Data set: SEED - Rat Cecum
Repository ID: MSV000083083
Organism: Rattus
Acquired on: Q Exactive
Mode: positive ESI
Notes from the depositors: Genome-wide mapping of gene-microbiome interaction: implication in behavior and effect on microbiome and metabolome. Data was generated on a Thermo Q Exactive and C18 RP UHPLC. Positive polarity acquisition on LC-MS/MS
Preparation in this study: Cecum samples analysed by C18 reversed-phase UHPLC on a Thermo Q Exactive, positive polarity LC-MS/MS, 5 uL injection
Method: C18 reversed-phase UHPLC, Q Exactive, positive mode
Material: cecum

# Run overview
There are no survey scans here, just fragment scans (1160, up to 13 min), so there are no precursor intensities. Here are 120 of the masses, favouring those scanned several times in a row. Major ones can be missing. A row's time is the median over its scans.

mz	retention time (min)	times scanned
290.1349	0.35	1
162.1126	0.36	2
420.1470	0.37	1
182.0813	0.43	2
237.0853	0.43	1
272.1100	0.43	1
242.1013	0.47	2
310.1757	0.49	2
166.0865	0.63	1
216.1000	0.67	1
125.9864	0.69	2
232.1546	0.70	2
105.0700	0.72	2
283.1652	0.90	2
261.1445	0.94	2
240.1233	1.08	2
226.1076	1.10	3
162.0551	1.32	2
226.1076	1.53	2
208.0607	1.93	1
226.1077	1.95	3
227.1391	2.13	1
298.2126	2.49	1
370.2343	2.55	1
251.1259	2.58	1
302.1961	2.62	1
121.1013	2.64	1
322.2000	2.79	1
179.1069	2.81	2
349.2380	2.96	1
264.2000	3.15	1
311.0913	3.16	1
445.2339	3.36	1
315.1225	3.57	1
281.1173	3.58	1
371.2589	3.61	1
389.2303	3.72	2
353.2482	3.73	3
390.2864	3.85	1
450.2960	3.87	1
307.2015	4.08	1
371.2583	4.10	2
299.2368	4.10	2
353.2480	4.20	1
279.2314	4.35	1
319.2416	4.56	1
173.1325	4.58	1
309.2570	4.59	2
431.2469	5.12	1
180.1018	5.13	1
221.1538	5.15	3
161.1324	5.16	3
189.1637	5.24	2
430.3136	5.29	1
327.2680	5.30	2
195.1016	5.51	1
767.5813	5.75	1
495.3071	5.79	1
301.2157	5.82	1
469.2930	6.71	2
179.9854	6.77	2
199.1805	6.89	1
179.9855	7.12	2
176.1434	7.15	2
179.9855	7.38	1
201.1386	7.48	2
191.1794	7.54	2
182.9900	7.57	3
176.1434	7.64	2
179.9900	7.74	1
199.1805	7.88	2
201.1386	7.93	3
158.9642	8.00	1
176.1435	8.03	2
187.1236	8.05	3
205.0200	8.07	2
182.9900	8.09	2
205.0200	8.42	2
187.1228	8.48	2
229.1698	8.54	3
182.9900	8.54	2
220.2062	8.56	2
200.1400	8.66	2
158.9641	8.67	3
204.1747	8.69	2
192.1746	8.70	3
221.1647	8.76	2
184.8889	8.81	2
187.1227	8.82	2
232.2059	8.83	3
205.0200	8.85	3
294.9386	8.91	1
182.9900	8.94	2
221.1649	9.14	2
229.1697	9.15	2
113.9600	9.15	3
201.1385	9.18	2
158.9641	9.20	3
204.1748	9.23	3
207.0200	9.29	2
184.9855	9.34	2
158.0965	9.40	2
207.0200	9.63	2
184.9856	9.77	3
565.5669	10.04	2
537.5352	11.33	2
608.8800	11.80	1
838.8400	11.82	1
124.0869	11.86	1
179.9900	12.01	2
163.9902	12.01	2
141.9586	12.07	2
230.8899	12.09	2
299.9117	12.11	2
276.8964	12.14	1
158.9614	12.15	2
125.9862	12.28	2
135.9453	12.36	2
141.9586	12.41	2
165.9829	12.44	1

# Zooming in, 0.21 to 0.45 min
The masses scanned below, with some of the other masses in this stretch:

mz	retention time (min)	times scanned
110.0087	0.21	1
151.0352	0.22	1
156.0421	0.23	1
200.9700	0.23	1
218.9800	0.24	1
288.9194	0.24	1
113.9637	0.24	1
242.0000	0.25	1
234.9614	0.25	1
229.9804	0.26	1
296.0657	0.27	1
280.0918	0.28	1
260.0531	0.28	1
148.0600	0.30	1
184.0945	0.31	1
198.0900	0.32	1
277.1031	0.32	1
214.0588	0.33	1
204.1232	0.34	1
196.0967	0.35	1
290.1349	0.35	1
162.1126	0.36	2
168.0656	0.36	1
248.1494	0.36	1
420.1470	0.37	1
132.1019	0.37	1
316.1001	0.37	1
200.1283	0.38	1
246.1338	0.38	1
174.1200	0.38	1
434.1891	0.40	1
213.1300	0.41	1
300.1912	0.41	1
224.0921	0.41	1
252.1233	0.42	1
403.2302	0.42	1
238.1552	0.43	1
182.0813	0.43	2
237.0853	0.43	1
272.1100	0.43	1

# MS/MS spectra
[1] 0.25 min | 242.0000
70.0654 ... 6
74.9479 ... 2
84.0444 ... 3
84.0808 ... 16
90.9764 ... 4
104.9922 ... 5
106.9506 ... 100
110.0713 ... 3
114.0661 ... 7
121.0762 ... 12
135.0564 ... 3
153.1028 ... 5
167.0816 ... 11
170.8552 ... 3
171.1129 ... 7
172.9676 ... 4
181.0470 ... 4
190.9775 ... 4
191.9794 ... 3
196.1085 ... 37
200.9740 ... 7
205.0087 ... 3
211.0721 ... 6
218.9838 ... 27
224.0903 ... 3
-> Likely inorganic or metal-containing ion. A better scan would help confirm this.

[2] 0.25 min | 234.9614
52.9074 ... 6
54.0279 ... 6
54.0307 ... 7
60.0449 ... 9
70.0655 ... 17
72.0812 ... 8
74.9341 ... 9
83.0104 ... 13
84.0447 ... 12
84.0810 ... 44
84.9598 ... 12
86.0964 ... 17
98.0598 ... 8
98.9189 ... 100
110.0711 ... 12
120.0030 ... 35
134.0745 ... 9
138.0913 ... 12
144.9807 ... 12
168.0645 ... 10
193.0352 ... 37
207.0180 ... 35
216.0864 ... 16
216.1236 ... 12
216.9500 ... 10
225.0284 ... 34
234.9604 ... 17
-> Likely inorganic or metal-containing ion. A better scan would help confirm this.

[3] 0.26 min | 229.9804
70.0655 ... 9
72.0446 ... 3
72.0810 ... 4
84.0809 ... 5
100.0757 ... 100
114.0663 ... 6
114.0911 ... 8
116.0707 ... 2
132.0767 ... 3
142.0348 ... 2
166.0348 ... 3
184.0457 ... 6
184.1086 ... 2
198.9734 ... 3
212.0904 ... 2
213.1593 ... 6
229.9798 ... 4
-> Not annotated.

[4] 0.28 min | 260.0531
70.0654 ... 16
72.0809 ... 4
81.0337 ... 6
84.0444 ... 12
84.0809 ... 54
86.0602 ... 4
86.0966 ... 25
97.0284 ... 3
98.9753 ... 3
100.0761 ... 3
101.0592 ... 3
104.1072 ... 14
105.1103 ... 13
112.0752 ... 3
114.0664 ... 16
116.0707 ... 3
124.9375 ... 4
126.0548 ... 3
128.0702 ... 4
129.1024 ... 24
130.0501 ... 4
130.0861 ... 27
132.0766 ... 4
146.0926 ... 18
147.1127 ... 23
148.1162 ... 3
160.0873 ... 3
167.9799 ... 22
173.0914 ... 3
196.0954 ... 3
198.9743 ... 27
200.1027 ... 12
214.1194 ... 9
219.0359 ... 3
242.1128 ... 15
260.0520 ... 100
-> Ion formula probably C11H11NNaO5+. This ion alone may not settle the call.

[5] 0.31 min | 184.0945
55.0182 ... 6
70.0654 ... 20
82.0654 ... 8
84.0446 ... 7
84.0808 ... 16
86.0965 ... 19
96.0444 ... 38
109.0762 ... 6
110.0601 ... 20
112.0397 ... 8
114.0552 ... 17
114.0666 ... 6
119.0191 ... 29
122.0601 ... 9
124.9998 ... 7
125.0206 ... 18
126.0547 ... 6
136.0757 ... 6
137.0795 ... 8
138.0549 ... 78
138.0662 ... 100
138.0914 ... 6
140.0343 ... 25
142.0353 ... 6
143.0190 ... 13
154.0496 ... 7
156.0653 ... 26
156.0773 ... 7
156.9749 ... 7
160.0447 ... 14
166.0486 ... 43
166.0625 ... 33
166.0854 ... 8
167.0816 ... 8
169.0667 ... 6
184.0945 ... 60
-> Losses from the precursor: C3H9N to 125.0206. Assigned ions: 110.0601 C6H8NO+, 96.0444 C5H6NO+, 86.0965 C5H12N+, 70.0654 C4H8N+. Ion formula probably C7H15NNaO3+.

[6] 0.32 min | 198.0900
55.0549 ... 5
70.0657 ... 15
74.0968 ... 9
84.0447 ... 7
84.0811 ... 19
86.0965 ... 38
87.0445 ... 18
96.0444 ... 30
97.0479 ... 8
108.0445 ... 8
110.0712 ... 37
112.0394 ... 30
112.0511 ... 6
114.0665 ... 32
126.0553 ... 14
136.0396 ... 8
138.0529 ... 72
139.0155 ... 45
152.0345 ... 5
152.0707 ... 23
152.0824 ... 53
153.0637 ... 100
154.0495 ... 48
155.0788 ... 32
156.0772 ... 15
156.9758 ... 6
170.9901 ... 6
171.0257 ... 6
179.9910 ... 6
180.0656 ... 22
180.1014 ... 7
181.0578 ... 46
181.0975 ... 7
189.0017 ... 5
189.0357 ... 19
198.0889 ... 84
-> Losses from the precursor: C3H9N to 139.0155. Fragments with one fitting formula: 96.0444 C5H6NO+, 86.0965 C5H12N+, 84.0811 C5H10N+, 74.0968 C4H12N+, 70.0657 C4H8N+. Possible markers: 86.0965 (leucine or isoleucine immonium), 84.0811 (lysine or pipecolate immonium).

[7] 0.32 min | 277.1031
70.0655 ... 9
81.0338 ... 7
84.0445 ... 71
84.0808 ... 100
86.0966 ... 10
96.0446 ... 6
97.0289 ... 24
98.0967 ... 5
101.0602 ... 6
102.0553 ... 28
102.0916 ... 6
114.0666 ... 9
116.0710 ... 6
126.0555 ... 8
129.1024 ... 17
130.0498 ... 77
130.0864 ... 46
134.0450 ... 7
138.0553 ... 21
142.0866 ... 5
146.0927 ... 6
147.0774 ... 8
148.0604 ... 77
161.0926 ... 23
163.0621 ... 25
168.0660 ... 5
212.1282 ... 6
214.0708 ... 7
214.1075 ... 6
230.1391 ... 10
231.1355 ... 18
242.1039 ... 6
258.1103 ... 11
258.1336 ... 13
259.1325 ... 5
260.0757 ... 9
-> Losses from the precursor: C5H7NO3 to 148.0604. Assigned product ions: 148.0604 C5H10NO4+, 130.0498 C5H8NO3+, 84.0808 C5H10N+, 84.0445 C4H6NO+. Tentatively .gamma.-Glutamyl-L-glutamic Acid, NC(CCC(=O)NC(CCC(=O)O)C(=O)O)C(=O)O (C10H16N2O7, [M+H]+).
Possible structures for C10H16N2O7 [M+H]+ (probability): .gamma.-Glutamyl-L-glutamic Acid, NC(CCC(=O)NC(CCC(=O)O)C(=O)O)C(=O)O: 0.54; Glu-glu, NC(CCC(=O)O)C(=O)NC(CCC(=O)O)C(=O)O: 0.09; none of these: 0.37

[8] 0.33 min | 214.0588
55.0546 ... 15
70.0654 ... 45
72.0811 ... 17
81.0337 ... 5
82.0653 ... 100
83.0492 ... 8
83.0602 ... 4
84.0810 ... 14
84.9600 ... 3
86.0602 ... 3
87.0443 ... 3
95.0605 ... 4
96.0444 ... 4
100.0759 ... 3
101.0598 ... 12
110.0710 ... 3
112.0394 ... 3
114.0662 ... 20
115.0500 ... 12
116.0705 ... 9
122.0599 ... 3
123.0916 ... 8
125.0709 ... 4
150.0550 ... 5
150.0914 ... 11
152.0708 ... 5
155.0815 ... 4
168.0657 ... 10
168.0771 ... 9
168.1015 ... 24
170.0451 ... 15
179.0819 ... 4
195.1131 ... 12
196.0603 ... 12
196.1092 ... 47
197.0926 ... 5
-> Ion formula probably C6H13KN3O3+.
Possible structures for C6H13N3O3 [M+K]+ (probability): Citrulline, NC(=O)NCCCC(N)C(=O)O: 0.18; none of these: 0.82

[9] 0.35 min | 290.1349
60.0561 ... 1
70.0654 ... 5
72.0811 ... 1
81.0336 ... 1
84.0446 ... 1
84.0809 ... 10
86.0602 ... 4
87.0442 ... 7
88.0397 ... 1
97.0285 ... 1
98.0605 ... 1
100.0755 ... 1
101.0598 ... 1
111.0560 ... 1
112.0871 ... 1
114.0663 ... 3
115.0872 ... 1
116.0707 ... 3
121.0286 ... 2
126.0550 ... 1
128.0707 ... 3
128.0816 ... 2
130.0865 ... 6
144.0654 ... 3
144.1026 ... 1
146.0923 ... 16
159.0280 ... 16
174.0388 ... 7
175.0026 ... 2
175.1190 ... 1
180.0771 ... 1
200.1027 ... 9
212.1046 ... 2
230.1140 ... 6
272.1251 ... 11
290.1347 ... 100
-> Losses from the precursor: H2O to 272.1251, C2H4O2 to 230.1140. Ion formula probably C11H20N3O6+. A better scan would help confirm this.

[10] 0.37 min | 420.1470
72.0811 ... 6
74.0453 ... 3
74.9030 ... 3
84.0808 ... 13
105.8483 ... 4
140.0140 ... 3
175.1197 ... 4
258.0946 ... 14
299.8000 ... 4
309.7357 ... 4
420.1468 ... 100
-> Losses from the precursor: C6H10O5 to 258.0946. Ion formula probably C15H27NNaO11+. A better scan would help confirm this.
Possible structures for C15H27NO11 [M+Na]+ (probability): COC1OC(CO)C(O)C(OC2OC(CO)C(O)C(O)C2O)C1NC(C)=O: 0.12; beta-Galp-(1->4)-GlcpNAc-OMe, COC1OC(CO)C(OC2OC(CO)C(O)C(O)C2O)C(O)C1NC(C)=O: 0.08; COCC1OC(O)C(NC(C)=O)C(OC2OC(CO)C(O)C(O)C2O)C1O: 0.05; C=C(N)COCC1OC(OC2(CO)OC(CO)C(O)C2O)C(O)C(O)C1O: 0.04; none of these: 0.71

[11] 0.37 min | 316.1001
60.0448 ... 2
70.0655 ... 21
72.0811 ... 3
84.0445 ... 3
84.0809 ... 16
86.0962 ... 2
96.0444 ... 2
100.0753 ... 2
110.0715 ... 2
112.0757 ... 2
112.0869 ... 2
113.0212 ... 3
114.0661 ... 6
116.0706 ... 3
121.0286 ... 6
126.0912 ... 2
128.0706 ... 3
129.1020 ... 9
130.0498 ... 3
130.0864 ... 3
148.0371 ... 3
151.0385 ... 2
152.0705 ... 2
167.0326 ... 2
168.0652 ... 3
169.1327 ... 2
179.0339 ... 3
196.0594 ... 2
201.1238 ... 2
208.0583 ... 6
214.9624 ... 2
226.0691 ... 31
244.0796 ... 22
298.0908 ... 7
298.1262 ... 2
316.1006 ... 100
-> Losses from the precursor: H2O to 298.0908. Fragments: 244.0796 C8H15NNaO6+, 226.0691 C8H13NNaO5+. Likely N-Acetylmuramic Acid, CC(=O)NC1C(O)OC(CO)C(O)C1OC(C)C(=O)O (C11H19NO8, [M+Na]+). Class: Organooxygen compounds.
Possible structures for C11H19NO8 [M+Na]+ (probability): N-Acetylmuramic Acid, CC(=O)NC1C(O)OC(CO)C(O)C1OC(C)C(=O)O: 0.88; none of these: 0.12

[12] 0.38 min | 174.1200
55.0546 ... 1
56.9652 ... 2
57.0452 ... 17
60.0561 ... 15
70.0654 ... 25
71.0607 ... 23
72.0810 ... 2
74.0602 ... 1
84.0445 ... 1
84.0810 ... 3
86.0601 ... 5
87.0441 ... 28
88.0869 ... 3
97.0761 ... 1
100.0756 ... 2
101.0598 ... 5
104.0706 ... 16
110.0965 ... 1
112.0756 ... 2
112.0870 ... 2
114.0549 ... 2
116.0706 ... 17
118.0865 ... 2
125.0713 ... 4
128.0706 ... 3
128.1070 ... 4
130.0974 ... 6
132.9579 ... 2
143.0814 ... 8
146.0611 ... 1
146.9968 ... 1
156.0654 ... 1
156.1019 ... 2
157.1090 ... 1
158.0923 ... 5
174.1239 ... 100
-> Unassigned.

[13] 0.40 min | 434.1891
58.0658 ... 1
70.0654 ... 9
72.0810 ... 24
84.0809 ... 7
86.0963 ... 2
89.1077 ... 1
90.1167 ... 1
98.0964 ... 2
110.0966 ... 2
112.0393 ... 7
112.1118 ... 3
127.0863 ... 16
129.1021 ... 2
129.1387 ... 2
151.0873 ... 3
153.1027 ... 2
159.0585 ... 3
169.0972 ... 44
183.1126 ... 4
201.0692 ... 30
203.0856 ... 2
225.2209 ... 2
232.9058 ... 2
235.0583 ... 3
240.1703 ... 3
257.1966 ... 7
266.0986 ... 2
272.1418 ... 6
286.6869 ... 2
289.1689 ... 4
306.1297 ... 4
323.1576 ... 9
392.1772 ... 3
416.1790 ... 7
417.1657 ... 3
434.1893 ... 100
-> Losses from the precursor: H2O to 416.1790. Fragments: 323.1576 C12H27N4O2S2+, 169.0972 C8H13N2O2+, 127.0863 C6H11N2O+, 84.0809 C5H10N+, 72.0810 C4H10N+, 70.0654 C4H8N+. C17H32N5O4S2+; most likely C17H31N5O4S2 as [M+H]+. No structure assigned. Class: Carboxylic acids and derivatives.

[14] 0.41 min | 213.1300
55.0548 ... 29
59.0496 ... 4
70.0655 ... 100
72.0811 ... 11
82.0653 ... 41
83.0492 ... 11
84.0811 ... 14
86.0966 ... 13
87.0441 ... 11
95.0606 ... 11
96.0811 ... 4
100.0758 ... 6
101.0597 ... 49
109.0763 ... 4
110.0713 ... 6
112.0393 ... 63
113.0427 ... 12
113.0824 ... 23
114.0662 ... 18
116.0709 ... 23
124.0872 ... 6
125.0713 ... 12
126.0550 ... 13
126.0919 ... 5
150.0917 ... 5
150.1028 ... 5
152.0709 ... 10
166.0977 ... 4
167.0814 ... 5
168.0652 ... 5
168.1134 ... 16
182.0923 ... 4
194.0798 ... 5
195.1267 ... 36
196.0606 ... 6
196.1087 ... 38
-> Fragments with one fitting formula: 83.0492 C5H7O+, 55.0548 C4H7+.

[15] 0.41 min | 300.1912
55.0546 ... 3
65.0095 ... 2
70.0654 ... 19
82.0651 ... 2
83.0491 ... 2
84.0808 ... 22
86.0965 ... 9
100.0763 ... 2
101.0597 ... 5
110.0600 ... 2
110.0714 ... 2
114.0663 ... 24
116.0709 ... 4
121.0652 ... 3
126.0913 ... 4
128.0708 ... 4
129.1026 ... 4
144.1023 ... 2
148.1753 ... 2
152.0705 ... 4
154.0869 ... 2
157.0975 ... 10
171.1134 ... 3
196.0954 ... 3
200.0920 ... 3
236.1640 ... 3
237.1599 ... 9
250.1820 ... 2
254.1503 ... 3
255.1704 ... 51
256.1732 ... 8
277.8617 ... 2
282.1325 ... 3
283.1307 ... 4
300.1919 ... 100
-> Losses from the precursor: CH3NO to 255.1704. Fragments with one fitting formula: 157.0975 C7H13N2O2+, 114.0663 C4H8N3O+, 86.0965 C5H12N+, 84.0808 C5H10N+, 70.0654 C4H8N+. Possible markers: 86.0965 (leucine or isoleucine immonium), 84.0808 (lysine or pipecolate immonium), 70.0654 (proline immonium). Ranked ion formulas (unconfirmed): C14H26N3O4+ 0.14.

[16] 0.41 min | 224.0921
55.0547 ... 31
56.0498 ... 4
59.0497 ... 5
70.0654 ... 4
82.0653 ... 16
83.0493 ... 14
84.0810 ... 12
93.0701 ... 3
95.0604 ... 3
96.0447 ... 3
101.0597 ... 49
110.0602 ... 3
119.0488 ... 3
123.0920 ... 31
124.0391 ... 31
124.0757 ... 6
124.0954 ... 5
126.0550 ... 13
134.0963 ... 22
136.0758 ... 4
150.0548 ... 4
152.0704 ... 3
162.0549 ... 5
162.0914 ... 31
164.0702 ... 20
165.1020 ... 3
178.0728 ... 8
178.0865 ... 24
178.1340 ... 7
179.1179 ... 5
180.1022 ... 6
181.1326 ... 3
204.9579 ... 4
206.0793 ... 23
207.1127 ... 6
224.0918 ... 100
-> Losses from the precursor: CO2 to 180.1022, CH2O2 to 178.0865, C2H4O2 to 164.0702. Ion formula probably C11H14NO4+.

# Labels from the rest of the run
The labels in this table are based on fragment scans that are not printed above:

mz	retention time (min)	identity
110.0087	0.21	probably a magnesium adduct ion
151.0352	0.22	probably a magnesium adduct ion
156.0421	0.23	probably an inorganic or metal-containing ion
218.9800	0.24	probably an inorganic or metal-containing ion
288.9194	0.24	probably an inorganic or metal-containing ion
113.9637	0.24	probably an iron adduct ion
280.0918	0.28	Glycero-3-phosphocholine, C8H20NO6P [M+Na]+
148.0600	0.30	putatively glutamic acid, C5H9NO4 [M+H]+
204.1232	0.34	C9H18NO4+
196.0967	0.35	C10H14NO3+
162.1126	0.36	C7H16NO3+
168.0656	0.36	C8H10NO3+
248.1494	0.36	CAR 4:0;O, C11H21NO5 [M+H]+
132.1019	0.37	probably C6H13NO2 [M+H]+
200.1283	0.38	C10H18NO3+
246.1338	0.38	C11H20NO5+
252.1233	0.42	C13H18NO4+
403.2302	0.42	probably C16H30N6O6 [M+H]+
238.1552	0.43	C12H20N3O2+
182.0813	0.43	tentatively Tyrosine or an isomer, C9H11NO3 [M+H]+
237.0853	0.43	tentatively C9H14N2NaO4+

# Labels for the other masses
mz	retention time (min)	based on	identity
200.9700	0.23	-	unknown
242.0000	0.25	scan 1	probably an inorganic or metal-containing ion
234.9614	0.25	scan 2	probably an inorganic or metal-containing ion
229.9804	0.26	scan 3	unknown
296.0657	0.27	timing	probably [M+K]+ of the molecule that gives 280.0918 (Glycero-3-phosphocholine)
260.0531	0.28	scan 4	tentatively C11H11NNaO5+
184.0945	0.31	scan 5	tentatively C7H15NNaO3+
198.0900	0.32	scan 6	unknown
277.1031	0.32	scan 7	tentatively .gamma.-Glutamyl-L-glutamic Acid, C10H16N2O7 [M+H]+
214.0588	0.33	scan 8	tentatively C6H13KN3O3+
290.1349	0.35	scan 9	tentatively C11H20N3O6+
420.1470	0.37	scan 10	tentatively C15H27NNaO11+
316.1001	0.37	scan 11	likely N-Acetylmuramic Acid, C11H19NO8 [M+Na]+
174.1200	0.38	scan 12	unknown
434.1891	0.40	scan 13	probably C17H31N5O4S2 [M+H]+
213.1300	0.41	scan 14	unknown
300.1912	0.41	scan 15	unknown
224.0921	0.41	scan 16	tentatively C11H14NO4+
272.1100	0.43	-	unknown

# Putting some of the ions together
- At 0.28 min, 2 masses probably come from one molecule, Glycero-3-phosphocholine (C8H20NO6P): 280.0918 [M+Na]+ and 296.0657 [M+K]+.